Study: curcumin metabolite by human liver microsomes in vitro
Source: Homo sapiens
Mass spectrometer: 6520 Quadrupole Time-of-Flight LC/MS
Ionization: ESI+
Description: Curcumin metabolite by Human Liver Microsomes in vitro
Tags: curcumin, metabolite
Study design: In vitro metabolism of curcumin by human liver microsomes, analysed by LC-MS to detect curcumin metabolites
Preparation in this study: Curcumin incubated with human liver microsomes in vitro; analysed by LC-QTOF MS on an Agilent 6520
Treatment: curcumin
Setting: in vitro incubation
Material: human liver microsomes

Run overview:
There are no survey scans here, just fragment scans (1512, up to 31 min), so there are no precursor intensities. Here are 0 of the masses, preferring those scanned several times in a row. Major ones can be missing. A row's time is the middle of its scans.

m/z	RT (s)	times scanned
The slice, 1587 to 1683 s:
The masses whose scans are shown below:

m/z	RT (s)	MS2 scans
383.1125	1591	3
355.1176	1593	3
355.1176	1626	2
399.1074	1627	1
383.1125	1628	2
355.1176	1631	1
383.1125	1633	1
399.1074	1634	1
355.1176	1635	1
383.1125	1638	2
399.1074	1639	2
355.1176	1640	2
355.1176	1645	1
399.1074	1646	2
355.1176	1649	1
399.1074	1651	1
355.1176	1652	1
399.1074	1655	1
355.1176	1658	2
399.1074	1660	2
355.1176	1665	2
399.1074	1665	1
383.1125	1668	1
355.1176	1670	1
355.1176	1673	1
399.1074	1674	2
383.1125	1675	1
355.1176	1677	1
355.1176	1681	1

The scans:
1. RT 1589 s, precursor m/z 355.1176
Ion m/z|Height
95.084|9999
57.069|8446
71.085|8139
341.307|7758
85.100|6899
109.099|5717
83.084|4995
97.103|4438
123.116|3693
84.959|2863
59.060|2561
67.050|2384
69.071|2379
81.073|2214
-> Tentative composition C20H19O6+. Some main peaks are unassigned, so the spectrum may be mixed.

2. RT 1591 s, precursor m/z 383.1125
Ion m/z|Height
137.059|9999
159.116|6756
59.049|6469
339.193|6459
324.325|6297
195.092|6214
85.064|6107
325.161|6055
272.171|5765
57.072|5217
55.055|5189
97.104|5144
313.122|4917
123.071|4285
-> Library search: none. Formula: undetermined. Small ions: 159.116 C12H15+, 59.049 C3H7O+, 55.055 C4H7+.

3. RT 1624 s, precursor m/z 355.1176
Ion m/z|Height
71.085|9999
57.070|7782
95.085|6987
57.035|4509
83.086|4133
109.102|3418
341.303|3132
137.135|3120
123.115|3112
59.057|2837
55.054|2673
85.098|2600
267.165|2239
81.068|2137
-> Tentative composition C20H19O6+.

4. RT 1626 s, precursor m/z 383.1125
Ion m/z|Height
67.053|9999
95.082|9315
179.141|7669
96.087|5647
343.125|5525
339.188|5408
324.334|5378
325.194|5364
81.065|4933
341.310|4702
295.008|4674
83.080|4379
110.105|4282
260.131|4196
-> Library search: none. Formula: undetermined.

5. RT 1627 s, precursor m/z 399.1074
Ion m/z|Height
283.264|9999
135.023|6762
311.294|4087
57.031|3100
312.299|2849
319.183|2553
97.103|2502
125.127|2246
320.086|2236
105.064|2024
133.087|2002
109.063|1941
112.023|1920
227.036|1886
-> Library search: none. Formula: undetermined. Small ions: 133.087 C6H13O3+.

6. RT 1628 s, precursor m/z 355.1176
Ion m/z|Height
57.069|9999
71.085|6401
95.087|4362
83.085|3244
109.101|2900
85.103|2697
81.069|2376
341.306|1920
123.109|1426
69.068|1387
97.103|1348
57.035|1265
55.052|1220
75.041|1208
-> Tentative composition C20H19O6+. Estimated probability 0.76.

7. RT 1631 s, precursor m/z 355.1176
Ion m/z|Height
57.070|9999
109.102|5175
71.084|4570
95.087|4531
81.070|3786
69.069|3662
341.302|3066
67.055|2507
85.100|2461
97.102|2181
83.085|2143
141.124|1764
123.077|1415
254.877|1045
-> Tentative composition C20H19O6+. Estimated probability 0.57.

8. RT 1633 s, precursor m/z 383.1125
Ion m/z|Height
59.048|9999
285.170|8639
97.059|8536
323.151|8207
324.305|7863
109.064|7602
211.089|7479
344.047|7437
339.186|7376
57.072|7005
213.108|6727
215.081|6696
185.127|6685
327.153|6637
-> Tentative composition C21H19O7+. Some main peaks are unassigned, so the spectrum may be mixed.

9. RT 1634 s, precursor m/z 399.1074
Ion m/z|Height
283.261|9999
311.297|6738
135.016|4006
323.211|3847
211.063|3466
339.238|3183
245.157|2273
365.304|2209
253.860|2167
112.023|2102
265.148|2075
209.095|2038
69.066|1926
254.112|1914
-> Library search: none. Formula: undetermined.

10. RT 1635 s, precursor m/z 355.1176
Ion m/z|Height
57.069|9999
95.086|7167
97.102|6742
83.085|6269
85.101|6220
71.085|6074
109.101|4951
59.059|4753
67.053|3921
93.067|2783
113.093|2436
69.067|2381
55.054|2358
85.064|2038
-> Tentative composition C20H19O6+. A better scan would help confirm this.

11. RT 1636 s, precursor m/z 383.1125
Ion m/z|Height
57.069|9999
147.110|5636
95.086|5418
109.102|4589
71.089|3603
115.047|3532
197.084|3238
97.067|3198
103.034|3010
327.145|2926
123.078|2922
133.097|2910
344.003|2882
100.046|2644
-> Tentative composition C21H19O7+. Some main peaks are unassigned, so the spectrum may be mixed.

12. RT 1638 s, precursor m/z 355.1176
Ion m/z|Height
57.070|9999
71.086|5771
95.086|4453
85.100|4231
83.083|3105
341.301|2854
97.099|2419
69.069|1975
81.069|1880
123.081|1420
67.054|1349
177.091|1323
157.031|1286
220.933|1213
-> Tentative composition C20H19O6+. Estimated probability 0.59.

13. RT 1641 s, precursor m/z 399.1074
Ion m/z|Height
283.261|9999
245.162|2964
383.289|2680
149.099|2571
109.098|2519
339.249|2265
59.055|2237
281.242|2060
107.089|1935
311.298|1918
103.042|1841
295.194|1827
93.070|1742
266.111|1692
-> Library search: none. Formula: undetermined. Small ions: 93.070 C7H9+.

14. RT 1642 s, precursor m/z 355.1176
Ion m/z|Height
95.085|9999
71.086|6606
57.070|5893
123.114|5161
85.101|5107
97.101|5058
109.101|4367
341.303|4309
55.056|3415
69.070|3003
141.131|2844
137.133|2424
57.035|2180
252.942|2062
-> Tentative composition C20H19O6+. Some main peaks are unassigned, so the spectrum may be mixed.

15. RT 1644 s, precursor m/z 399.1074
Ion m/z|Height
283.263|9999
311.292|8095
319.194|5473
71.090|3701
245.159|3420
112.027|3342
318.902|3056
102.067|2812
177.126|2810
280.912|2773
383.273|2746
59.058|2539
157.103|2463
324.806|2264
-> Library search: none. Formula: undetermined.

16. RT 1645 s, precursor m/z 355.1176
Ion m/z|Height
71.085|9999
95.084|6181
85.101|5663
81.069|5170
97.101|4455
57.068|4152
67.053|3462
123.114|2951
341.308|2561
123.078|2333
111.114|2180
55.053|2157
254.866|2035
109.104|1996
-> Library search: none. Formula: undetermined. Small ions: 97.101 C7H13+, 85.101 C6H13+, 81.069 C6H9+, 71.085 C5H11+.

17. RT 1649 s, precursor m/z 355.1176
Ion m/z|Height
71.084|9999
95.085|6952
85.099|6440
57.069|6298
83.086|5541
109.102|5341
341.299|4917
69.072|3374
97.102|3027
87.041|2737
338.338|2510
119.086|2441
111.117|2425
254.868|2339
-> Tentative composition C20H19O6+. Some main peaks are unassigned, so the spectrum may be mixed.

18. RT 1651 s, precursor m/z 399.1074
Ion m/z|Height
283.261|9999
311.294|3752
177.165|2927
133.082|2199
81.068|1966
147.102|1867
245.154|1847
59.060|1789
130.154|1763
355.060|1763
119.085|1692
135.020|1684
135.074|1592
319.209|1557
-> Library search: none. Formula: undetermined. Small ions: 147.102 C7H15O3+, 119.085 C9H11+, 59.060 C2H7N2+.

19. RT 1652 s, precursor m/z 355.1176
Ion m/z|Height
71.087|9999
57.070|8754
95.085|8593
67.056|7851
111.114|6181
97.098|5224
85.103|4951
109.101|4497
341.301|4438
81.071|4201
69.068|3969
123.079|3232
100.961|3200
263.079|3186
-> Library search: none. Formula: undetermined. Small ions: 109.101 C8H13+, 95.085 C7H11+, 57.070 C4H9+.

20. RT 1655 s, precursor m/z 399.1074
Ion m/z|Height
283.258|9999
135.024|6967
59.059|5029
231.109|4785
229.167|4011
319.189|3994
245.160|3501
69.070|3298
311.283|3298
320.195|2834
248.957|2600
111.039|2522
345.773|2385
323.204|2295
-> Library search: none. Formula: undetermined. Small ions: 69.070 C5H9+.

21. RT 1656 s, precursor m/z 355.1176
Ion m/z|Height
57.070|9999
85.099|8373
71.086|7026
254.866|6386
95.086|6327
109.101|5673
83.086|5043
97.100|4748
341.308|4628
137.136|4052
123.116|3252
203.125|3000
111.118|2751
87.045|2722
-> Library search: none. Formula: undetermined. Small ions: 109.101 C8H13+, 95.086 C7H11+, 83.086 C6H11+, 71.086 C5H11+, 57.070 C4H9+.

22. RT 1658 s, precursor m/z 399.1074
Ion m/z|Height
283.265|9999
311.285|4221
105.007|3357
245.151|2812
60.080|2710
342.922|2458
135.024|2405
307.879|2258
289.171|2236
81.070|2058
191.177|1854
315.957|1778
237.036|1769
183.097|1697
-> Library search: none. Formula: undetermined. Small ions: 81.070 C6H9+, 60.080 C3H10N+.

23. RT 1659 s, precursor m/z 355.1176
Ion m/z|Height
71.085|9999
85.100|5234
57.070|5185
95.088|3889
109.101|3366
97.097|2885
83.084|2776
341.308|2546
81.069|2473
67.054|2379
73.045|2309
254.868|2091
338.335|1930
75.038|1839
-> Tentative composition C20H19O6+.

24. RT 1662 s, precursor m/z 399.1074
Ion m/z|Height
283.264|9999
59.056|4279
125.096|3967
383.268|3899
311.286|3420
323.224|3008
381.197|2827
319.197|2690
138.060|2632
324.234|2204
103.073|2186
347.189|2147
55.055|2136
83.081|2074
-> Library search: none. Formula: undetermined. Small ions: 125.096 C8H13O+, 55.055 C4H7+.

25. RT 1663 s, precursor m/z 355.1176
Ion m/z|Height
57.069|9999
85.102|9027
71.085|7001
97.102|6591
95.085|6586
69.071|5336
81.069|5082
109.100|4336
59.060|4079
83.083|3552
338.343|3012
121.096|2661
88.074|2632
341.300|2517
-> Tentative composition C20H19O6+.

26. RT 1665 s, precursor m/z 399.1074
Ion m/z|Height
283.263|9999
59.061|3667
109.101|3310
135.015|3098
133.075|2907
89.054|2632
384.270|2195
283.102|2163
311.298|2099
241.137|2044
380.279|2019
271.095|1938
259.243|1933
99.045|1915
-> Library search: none. Formula: undetermined. Small ions: 133.075 C8H9N2+, 109.101 C8H13+, 59.061 C2H7N2+.

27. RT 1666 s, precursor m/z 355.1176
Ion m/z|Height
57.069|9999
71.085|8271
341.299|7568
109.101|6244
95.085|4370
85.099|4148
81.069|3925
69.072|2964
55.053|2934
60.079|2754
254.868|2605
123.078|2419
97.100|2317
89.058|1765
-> Tentative composition C20H19O6+. Some main peaks are unassigned, so the spectrum may be mixed.

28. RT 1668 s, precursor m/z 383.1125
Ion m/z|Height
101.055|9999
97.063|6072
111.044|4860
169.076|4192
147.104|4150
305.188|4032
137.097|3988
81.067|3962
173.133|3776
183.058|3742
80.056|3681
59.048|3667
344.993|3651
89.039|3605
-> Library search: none. Formula: undetermined. Small ions: 111.044 C6H7O2+, 89.039 C7H5+.

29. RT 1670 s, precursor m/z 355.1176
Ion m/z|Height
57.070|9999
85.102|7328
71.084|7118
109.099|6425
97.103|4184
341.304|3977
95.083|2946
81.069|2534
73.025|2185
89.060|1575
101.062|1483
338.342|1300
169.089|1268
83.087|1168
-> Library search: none. Formula: undetermined. Small ions: 89.060 C4H9O2+, 85.102 C6H13+, 81.069 C6H9+, 57.070 C4H9+.

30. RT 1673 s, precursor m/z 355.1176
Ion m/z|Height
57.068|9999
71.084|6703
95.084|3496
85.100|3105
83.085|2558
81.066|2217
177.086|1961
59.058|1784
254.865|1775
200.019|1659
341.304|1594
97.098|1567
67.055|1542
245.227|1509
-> Tentative composition C20H19O6+. Some main peaks are unassigned, so the spectrum may be mixed.

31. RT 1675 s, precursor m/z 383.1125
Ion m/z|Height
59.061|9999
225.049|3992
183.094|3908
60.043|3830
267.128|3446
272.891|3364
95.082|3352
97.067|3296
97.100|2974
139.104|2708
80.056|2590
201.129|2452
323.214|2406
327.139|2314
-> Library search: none. Formula: undetermined. Small ions: 59.061 C2H7N2+.

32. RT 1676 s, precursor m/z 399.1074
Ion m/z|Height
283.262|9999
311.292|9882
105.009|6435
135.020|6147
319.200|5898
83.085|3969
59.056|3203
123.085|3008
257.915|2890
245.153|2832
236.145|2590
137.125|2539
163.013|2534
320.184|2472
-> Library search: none. Formula: undetermined. Small ions: 83.085 C6H11+.

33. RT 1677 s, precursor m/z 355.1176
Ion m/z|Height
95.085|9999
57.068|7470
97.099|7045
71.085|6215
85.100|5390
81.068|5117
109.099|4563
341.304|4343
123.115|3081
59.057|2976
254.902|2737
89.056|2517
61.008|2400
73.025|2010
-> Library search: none. Formula: undetermined. Small ions: 95.085 C7H11+, 71.085 C5H11+.

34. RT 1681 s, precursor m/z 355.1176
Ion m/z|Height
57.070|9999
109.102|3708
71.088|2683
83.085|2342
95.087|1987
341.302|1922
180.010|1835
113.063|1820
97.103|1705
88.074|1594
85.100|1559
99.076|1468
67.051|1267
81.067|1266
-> Tentative composition C20H19O6+.

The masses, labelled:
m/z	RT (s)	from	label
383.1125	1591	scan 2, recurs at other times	unknown (perhaps background, or a peak's tail)
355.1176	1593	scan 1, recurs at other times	tentatively C20H19O6+ (the spectrum may be mixed) (perhaps background, or a peak's tail)
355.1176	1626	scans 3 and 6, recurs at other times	tentatively C20H19O6+ (perhaps background, or a peak's tail)
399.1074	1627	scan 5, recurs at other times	unknown (perhaps background, or a peak's tail)
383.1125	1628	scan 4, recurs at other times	unknown (perhaps background, or a peak's tail)
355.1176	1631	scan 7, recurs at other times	tentatively C20H19O6+ (perhaps background, or a peak's tail)
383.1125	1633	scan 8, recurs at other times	tentatively C21H19O7+ (the spectrum may be mixed) (perhaps background, or a peak's tail)
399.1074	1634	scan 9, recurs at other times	unknown (perhaps background, or a peak's tail)
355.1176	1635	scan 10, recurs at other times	tentatively C20H19O6+ (perhaps background, or a peak's tail)
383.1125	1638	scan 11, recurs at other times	tentatively C21H19O7+ (the spectrum may be mixed) (perhaps background, or a peak's tail)
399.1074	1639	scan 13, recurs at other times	unknown (perhaps background, or a peak's tail)
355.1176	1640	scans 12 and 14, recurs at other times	tentatively C20H19O6+ (perhaps background, or a peak's tail)
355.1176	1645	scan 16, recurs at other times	unknown (perhaps background, or a peak's tail)
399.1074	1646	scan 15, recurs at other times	unknown (perhaps background, or a peak's tail)
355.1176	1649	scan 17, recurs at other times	tentatively C20H19O6+ (the spectrum may be mixed) (perhaps background, or a peak's tail)
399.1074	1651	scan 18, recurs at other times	unknown (perhaps background, or a peak's tail)
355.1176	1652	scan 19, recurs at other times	unknown (perhaps background, or a peak's tail)
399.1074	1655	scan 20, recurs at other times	unknown (perhaps background, or a peak's tail)
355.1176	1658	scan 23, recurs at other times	tentatively C20H19O6+ (perhaps background, or a peak's tail)
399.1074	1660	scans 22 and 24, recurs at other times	unknown (perhaps background, or a peak's tail)
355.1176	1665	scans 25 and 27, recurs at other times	tentatively C20H19O6+ (perhaps background, or a peak's tail)
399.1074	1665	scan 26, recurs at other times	unknown (perhaps background, or a peak's tail)
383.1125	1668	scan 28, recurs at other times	unknown (perhaps background, or a peak's tail)
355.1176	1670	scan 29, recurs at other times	unknown (perhaps background, or a peak's tail)
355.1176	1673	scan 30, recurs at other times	tentatively C20H19O6+ (the spectrum may be mixed) (perhaps background, or a peak's tail)
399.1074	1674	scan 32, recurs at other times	unknown (perhaps background, or a peak's tail)
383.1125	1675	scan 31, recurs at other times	unknown (perhaps background, or a peak's tail)
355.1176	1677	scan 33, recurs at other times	unknown (perhaps background, or a peak's tail)
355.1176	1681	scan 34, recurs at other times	tentatively C20H19O6+ (perhaps background, or a peak's tail)